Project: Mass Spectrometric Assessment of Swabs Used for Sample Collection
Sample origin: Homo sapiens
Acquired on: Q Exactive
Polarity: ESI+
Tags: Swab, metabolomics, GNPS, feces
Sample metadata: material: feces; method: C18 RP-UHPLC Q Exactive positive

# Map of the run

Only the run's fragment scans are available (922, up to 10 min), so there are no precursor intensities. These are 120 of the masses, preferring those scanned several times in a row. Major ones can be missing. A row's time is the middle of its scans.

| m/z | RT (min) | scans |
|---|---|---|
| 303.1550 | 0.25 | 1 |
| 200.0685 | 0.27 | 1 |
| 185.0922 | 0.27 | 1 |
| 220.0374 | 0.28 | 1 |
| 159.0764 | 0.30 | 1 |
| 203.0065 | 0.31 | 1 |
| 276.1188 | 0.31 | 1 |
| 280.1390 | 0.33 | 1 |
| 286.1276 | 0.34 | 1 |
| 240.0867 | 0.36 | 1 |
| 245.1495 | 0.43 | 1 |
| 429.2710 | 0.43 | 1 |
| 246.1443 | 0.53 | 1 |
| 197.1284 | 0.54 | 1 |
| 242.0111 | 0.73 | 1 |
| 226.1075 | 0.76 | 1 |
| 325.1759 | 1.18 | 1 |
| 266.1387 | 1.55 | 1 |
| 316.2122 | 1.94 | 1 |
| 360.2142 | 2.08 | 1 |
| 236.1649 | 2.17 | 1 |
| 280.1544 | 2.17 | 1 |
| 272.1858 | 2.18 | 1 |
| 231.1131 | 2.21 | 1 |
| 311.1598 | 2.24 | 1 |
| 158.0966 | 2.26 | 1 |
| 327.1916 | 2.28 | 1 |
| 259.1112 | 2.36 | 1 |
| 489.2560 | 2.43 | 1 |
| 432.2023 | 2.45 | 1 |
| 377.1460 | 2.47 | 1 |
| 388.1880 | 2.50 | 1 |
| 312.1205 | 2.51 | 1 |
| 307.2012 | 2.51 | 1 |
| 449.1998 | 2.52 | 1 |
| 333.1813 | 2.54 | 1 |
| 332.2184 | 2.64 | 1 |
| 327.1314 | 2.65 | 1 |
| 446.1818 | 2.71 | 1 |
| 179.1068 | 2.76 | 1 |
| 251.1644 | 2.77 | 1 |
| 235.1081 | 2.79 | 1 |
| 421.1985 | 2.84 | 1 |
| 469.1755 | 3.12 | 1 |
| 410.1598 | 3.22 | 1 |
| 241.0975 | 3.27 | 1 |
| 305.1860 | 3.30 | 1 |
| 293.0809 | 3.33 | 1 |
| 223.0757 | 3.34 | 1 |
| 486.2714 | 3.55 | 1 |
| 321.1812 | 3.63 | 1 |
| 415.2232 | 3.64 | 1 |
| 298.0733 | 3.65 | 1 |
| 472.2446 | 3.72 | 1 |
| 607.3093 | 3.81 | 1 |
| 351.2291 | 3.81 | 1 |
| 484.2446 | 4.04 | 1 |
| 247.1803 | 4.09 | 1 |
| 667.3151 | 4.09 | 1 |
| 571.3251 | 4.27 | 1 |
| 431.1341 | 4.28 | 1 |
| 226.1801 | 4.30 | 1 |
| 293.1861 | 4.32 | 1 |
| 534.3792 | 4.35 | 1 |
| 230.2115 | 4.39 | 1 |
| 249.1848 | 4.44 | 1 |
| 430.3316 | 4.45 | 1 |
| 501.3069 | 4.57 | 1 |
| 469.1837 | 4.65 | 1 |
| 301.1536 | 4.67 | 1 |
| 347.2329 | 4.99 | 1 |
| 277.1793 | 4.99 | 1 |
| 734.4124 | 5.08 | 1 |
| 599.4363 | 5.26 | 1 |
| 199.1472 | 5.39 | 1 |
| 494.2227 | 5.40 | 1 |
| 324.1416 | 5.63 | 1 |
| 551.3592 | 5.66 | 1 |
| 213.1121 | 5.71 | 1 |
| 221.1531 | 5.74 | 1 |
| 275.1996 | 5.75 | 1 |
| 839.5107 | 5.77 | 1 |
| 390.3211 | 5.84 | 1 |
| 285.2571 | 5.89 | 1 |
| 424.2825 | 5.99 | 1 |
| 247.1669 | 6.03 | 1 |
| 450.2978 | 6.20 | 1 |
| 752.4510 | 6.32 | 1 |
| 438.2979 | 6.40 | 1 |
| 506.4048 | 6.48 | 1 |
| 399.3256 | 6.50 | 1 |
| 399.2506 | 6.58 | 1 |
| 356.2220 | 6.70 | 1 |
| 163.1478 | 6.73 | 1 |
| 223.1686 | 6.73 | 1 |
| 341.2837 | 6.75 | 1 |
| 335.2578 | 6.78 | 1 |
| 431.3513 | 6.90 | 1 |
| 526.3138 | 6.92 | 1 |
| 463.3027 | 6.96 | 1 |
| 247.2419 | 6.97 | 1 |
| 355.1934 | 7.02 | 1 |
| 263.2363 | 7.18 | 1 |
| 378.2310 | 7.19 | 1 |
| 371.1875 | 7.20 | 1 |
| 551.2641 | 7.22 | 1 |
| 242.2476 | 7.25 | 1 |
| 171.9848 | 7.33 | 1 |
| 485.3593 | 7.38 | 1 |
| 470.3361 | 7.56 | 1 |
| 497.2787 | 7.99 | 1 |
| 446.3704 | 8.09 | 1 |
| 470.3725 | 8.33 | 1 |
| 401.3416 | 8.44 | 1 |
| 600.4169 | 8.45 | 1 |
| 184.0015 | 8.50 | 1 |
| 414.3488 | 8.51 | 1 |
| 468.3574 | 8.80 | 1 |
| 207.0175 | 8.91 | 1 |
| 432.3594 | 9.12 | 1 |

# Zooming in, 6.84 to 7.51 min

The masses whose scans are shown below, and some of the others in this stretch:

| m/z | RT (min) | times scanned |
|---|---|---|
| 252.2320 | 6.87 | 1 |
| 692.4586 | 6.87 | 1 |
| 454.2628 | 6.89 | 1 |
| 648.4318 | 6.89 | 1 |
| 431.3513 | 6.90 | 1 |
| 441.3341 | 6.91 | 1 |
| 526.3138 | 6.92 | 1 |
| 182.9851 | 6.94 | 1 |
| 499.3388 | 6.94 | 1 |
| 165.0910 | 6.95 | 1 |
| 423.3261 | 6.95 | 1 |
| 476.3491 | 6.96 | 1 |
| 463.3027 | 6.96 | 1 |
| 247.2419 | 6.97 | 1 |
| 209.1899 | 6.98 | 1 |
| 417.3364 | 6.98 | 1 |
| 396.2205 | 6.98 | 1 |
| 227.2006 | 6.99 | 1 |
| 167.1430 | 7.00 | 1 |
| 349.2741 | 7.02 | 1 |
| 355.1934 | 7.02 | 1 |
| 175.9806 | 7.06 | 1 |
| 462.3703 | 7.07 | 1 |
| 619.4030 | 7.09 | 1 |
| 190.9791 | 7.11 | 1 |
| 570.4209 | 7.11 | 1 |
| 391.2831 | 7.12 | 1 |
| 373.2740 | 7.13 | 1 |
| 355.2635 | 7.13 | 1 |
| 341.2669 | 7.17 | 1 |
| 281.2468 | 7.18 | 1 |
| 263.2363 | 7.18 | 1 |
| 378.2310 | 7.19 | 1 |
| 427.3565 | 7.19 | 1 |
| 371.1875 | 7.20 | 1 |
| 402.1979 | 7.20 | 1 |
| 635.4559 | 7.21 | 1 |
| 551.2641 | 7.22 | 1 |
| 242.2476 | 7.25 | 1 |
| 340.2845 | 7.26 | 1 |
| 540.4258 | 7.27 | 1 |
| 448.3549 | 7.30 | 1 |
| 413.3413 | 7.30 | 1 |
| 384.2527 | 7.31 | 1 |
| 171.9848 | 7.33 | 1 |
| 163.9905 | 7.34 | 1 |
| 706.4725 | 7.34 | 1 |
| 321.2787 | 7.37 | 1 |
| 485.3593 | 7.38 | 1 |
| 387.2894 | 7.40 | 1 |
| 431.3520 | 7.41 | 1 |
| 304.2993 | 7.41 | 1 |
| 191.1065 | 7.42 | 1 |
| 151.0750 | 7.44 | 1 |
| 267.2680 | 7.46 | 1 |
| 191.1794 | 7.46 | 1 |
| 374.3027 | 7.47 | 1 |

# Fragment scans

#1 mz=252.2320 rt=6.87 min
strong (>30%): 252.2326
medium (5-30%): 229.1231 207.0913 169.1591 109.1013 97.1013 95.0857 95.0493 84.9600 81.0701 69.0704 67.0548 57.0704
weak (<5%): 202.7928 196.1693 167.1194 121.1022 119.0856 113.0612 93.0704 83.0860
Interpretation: Ion C16H30NO+, likely [M+H]+ of C16H29NO; structure open.

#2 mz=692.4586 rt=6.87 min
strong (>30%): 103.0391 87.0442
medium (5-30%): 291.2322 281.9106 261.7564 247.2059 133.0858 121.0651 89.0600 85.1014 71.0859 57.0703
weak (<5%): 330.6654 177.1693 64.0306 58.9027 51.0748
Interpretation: Tentatively CCCCCCCCCc1ccc(OCCOCCOCCOCCOCCOCCOCCOCCOCCOCC(=O)O)cc1 or a related isomer (C35H62O12, [M+NH4]+).
Possible structures for C35H62O12 [M+NH4]+ (probability):
  CCCCCCCCCc1ccc(OCCOCCOCCOCCOCCOCCOCCOCCOCCOCC(=O)O)cc1: 0.42
  CCC(C)CCC(CC)c1ccc(OCCOCCOCCOCCOCCOCCOCCOCCOCCOCC(=O)O)cc1: 0.06
  other: 0.52

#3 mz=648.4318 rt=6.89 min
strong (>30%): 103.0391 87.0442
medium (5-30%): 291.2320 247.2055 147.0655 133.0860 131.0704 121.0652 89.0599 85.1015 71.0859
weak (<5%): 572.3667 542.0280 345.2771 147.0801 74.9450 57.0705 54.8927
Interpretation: Ion C33H62NO11+, likely [M+NH4]+ of C33H58O11; structure open.
Possible structures for C33H58O11 [M+NH4]+ (probability):
  CCCCCCCCCc1ccc(OCCOCCOCCOCCOCCOCCOCCOCCOCC(=O)O)cc1 (in silico): 0.11
  CCC(C)CCC(CC)c1ccc(OCCOCCOCCOCCOCCOCCOCCOCCOCC(=O)O)cc1: 0.05
  other: 0.84

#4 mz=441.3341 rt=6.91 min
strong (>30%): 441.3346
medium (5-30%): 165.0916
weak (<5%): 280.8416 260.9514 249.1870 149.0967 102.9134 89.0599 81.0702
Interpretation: Tentative composition C27H46NaO3+.
Possible structures for C27H46O3 [M+Na]+ (probability):
  CC(C)CCCC(C)C1CCC2C3C=CC4(OO)CC(O)CCC4(C)C3CCC12C: 0.17
  3-(4-octadecoxyphenyl)propanoic acid, CCCCCCCCCCCCCCCCCCOc1ccc(CCC(=O)O)cc1: 0.04
  other: 0.79

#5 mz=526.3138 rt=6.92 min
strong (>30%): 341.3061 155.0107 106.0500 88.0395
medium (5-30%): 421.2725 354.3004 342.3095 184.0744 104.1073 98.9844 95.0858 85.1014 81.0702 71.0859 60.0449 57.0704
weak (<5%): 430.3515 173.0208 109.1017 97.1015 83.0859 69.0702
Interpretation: A weak lead: LPS 18:0, C24H48NO9P, [M+H]+.

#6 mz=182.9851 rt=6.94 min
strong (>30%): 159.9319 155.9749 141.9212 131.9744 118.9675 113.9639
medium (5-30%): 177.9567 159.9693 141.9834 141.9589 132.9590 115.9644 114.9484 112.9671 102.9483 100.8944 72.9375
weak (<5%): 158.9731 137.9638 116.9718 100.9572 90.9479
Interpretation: Reads as inorganic or metal-containing ion.

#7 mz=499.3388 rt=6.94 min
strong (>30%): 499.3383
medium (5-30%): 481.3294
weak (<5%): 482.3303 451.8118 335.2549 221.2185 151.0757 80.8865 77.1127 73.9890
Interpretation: Ion C29H48NaO5+, likely [M+Na]+ of C29H48O5; structure open. Class: Prenol lipids.
Possible structures for C29H48O5 [M+Na]+ (probability):
  CC1=C(C)C(=O)C(CCC(C)(O)CCCC(C)CCCC(C)CCCC(C)C(=O)O)=C(C)C1=O: 0.21
  Cc1c(C)c2c(c(C)c1O)CCC(C)(CCCC(C)CCCC(C)(O)CCCC(C)C(=O)O)O2 (in silico): 0.09
  other: 0.70

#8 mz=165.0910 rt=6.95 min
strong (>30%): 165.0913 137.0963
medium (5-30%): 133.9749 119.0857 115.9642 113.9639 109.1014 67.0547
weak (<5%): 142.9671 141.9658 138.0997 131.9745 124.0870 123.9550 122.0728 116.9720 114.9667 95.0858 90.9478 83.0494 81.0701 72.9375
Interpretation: Tentatively Duroquinone, CC1=C(C)C(=O)C(C)=C(C)C1=O or a related isomer (C10H12O2, [M+H]+).
Possible structures for C10H12O2 [M+H]+ (probability):
  Duroquinone, CC1=C(C)C(=O)C(C)=C(C)C1=O: 0.16
  CC1=C2CCC(C)C=C2OC1=O: 0.06
  other: 0.78

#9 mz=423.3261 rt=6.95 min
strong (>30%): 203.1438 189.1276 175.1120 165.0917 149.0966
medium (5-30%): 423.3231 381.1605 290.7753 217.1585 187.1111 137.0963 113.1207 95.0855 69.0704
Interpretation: Formula only (level 4): ion C29H43O2+; adduct uncertain.

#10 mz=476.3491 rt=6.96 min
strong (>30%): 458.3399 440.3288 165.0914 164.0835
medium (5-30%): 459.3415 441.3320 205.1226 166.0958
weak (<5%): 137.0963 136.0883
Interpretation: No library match. Ranked ion formulas (unconfirmed): C25H51NO5P+, score 0.47; C27H46N3O4+, score 0.16. Mass differences fit H2O to 458.3399, 2 H2O to 440.3288.

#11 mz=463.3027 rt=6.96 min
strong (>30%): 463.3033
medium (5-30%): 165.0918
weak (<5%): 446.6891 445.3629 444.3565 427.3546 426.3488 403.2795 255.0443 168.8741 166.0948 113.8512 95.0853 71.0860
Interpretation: The ion is C25H44NaO6+. This ion alone may not settle the call.

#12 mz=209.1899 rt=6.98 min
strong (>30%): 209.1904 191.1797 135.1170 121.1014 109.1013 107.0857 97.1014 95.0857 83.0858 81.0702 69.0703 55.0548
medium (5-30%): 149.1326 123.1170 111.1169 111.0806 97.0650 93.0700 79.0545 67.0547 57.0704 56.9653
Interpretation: The ion is C14H25O+.

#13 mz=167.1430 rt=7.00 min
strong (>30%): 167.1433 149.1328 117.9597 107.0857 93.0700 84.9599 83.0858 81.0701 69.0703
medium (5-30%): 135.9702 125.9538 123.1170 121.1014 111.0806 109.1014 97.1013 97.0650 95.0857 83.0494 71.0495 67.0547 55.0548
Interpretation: The ion is C11H19O+.

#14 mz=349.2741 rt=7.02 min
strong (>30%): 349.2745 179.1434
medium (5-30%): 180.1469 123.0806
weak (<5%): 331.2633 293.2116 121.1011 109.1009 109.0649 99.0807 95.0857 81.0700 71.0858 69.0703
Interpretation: The ion is C22H37O3+.

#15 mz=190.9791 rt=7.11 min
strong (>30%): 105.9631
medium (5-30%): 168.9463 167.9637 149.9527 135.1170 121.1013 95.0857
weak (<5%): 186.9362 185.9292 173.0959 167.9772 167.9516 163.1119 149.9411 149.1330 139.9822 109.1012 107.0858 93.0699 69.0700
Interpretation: Reads as inorganic or metal-containing ion. This scan alone may not settle the call.

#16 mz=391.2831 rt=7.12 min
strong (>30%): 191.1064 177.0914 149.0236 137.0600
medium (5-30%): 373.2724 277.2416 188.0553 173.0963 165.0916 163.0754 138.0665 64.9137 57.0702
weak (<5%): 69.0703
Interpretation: Ion C24H39O4+, likely [M+H]+ of C24H38O4; structure open.
Possible structures for C24H38O4 [M+H]+ (probability):
  Cc1cc(O)cc2c1OC(C)(CCCC(C)CCCC(C)CCC(=O)O)CC2 (in silico): 0.10
  other: 0.90

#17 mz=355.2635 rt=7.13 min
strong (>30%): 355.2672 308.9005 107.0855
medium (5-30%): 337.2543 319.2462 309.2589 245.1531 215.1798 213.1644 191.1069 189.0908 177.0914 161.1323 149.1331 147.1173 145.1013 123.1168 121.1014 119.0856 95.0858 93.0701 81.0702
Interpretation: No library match. Formula: undetermined. Mass differences fit H2O to 337.2543, CH2O2 to 309.2589. Low-mass fragments fit 147.1173 C11H15+, 107.0855 C8H11+, 95.0858 C7H11+, 93.0701 C7H9+, 81.0702 C6H9+.

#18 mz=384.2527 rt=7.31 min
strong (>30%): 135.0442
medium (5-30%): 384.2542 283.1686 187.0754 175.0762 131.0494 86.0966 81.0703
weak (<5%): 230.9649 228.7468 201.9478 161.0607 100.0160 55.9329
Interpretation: C24H33NO3, [M+H]+: guineensine or an isomer (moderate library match). CC(C)CNC(=O)C=CC=CCCCCCCC=Cc1ccc2c(c1)OCO2 Branching and double-bond position are not determined by this spectrum.

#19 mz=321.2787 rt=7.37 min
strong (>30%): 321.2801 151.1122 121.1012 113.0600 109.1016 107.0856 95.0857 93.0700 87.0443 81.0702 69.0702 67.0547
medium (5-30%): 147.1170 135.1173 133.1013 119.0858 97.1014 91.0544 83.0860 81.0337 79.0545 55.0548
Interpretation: The ion is C21H37O2+.

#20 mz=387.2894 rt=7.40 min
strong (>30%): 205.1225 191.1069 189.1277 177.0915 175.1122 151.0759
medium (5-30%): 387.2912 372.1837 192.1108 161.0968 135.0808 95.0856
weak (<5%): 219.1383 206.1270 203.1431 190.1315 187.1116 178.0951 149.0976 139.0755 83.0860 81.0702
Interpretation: Tentative composition C25H39O3+.
Possible structures (probability):
  11'-Carboxy-gamma-chromanol, Cc1c(O)cc2c(c1C)OC(C)(CCCC(C)CCCC(C)CCC(=O)O)CC2 as [M+H-H2O]+: 0.25
  CC(=O)C(C)CCCC(C)=CCCC1(C)CCc2c(C)c(O)c(C)c(C)c2O1 as [M+H]+: 0.06
  other: 0.69

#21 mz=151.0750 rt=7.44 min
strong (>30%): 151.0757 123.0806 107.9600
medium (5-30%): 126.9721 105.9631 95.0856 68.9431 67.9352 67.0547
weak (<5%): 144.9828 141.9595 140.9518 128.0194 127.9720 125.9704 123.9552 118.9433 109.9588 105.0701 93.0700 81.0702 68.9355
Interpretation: Tentative composition C9H11O2+.

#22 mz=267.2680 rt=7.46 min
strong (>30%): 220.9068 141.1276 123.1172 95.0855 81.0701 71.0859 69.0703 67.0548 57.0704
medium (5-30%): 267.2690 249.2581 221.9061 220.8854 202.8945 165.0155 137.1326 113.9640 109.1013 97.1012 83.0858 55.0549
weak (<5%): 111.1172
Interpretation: The ion is C18H35O+.

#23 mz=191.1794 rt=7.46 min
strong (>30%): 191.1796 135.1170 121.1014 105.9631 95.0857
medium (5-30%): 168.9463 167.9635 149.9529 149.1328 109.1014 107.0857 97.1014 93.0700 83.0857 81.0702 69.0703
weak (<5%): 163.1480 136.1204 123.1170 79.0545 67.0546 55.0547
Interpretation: The ion is C14H23+.

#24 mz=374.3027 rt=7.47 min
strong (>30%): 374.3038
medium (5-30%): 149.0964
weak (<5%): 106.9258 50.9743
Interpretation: The ion is C22H41NNaO2+. This ion alone may not settle the call.

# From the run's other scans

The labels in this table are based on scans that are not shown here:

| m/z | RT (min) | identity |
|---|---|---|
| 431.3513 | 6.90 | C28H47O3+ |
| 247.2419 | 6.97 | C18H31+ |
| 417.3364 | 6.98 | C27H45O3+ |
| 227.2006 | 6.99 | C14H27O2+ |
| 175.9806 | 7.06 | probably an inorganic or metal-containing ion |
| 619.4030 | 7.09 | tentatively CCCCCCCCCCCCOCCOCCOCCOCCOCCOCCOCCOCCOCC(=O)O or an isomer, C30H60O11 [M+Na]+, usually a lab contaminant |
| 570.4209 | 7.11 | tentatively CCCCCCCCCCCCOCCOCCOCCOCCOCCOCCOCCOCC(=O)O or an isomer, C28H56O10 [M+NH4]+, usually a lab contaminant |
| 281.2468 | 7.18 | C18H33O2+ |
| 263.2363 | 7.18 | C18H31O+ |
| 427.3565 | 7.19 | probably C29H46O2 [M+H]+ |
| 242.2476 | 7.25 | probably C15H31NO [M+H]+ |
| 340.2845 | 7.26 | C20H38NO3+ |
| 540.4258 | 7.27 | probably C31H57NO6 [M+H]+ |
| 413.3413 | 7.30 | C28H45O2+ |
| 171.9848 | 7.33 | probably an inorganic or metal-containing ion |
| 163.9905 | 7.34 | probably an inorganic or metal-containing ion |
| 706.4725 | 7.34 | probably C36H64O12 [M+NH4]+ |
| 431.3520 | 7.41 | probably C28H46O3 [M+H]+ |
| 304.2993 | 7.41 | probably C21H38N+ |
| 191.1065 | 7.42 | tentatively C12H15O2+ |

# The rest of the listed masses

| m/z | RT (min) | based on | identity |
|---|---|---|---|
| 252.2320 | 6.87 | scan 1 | probably C16H29NO [M+H]+ |
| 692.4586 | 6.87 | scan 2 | tentatively CCCCCCCCCc1ccc(OCCOCCOCCOCCOCCOCCOCCOCCOCCOCC(=O)O)cc1 or an isomer, C35H62O12 [M+NH4]+, usually a lab contaminant |
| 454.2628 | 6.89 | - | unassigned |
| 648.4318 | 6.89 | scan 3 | probably C33H58O11 [M+NH4]+ |
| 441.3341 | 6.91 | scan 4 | tentatively C27H46NaO3+ |
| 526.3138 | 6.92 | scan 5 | tentatively LPS 18:0, C24H48NO9P [M+H]+ |
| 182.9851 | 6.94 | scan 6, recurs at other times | probably an inorganic or metal-containing ion (perhaps background, or a peak's tail) |
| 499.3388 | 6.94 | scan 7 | probably C29H48O5 [M+Na]+ |
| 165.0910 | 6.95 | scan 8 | tentatively Duroquinone or an isomer, C10H12O2 [M+H]+ |
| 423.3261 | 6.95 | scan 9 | C29H43O2+ |
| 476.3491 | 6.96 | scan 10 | unassigned |
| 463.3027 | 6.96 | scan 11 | probably C25H44NaO6+ |
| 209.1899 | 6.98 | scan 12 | C14H25O+ |
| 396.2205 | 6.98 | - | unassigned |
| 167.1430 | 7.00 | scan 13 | C11H19O+ |
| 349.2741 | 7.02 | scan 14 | C22H37O3+ |
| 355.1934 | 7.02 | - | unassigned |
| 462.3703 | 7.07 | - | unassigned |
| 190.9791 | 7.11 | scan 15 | probably an inorganic or metal-containing ion |
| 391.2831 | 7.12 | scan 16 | probably C24H38O4 [M+H]+ |
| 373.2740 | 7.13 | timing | probably [M+H-H2O]+ of the molecule that gives 391.2831 (C24H38O4) |
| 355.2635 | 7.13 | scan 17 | unassigned |
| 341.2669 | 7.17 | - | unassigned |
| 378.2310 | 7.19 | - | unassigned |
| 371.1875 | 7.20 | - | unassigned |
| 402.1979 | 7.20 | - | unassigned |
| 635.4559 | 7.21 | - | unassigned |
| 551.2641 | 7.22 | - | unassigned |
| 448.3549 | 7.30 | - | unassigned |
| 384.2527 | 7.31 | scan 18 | tentatively guineensine or an isomer, C24H33NO3 [M+H]+ |
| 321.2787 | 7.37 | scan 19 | C21H37O2+ |
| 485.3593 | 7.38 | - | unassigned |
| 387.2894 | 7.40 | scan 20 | tentatively C25H39O3+ |
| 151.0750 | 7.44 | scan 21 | tentatively C9H11O2+ |
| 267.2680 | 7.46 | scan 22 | C18H35O+ |
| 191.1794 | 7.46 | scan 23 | C14H23+ |
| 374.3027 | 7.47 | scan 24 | probably C22H41NNaO2+ |

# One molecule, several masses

- At 7.12 min, 2 masses probably come from one molecule, C24H38O4: 391.2831 [M+H]+ and 373.2740 [M+H-H2O]+.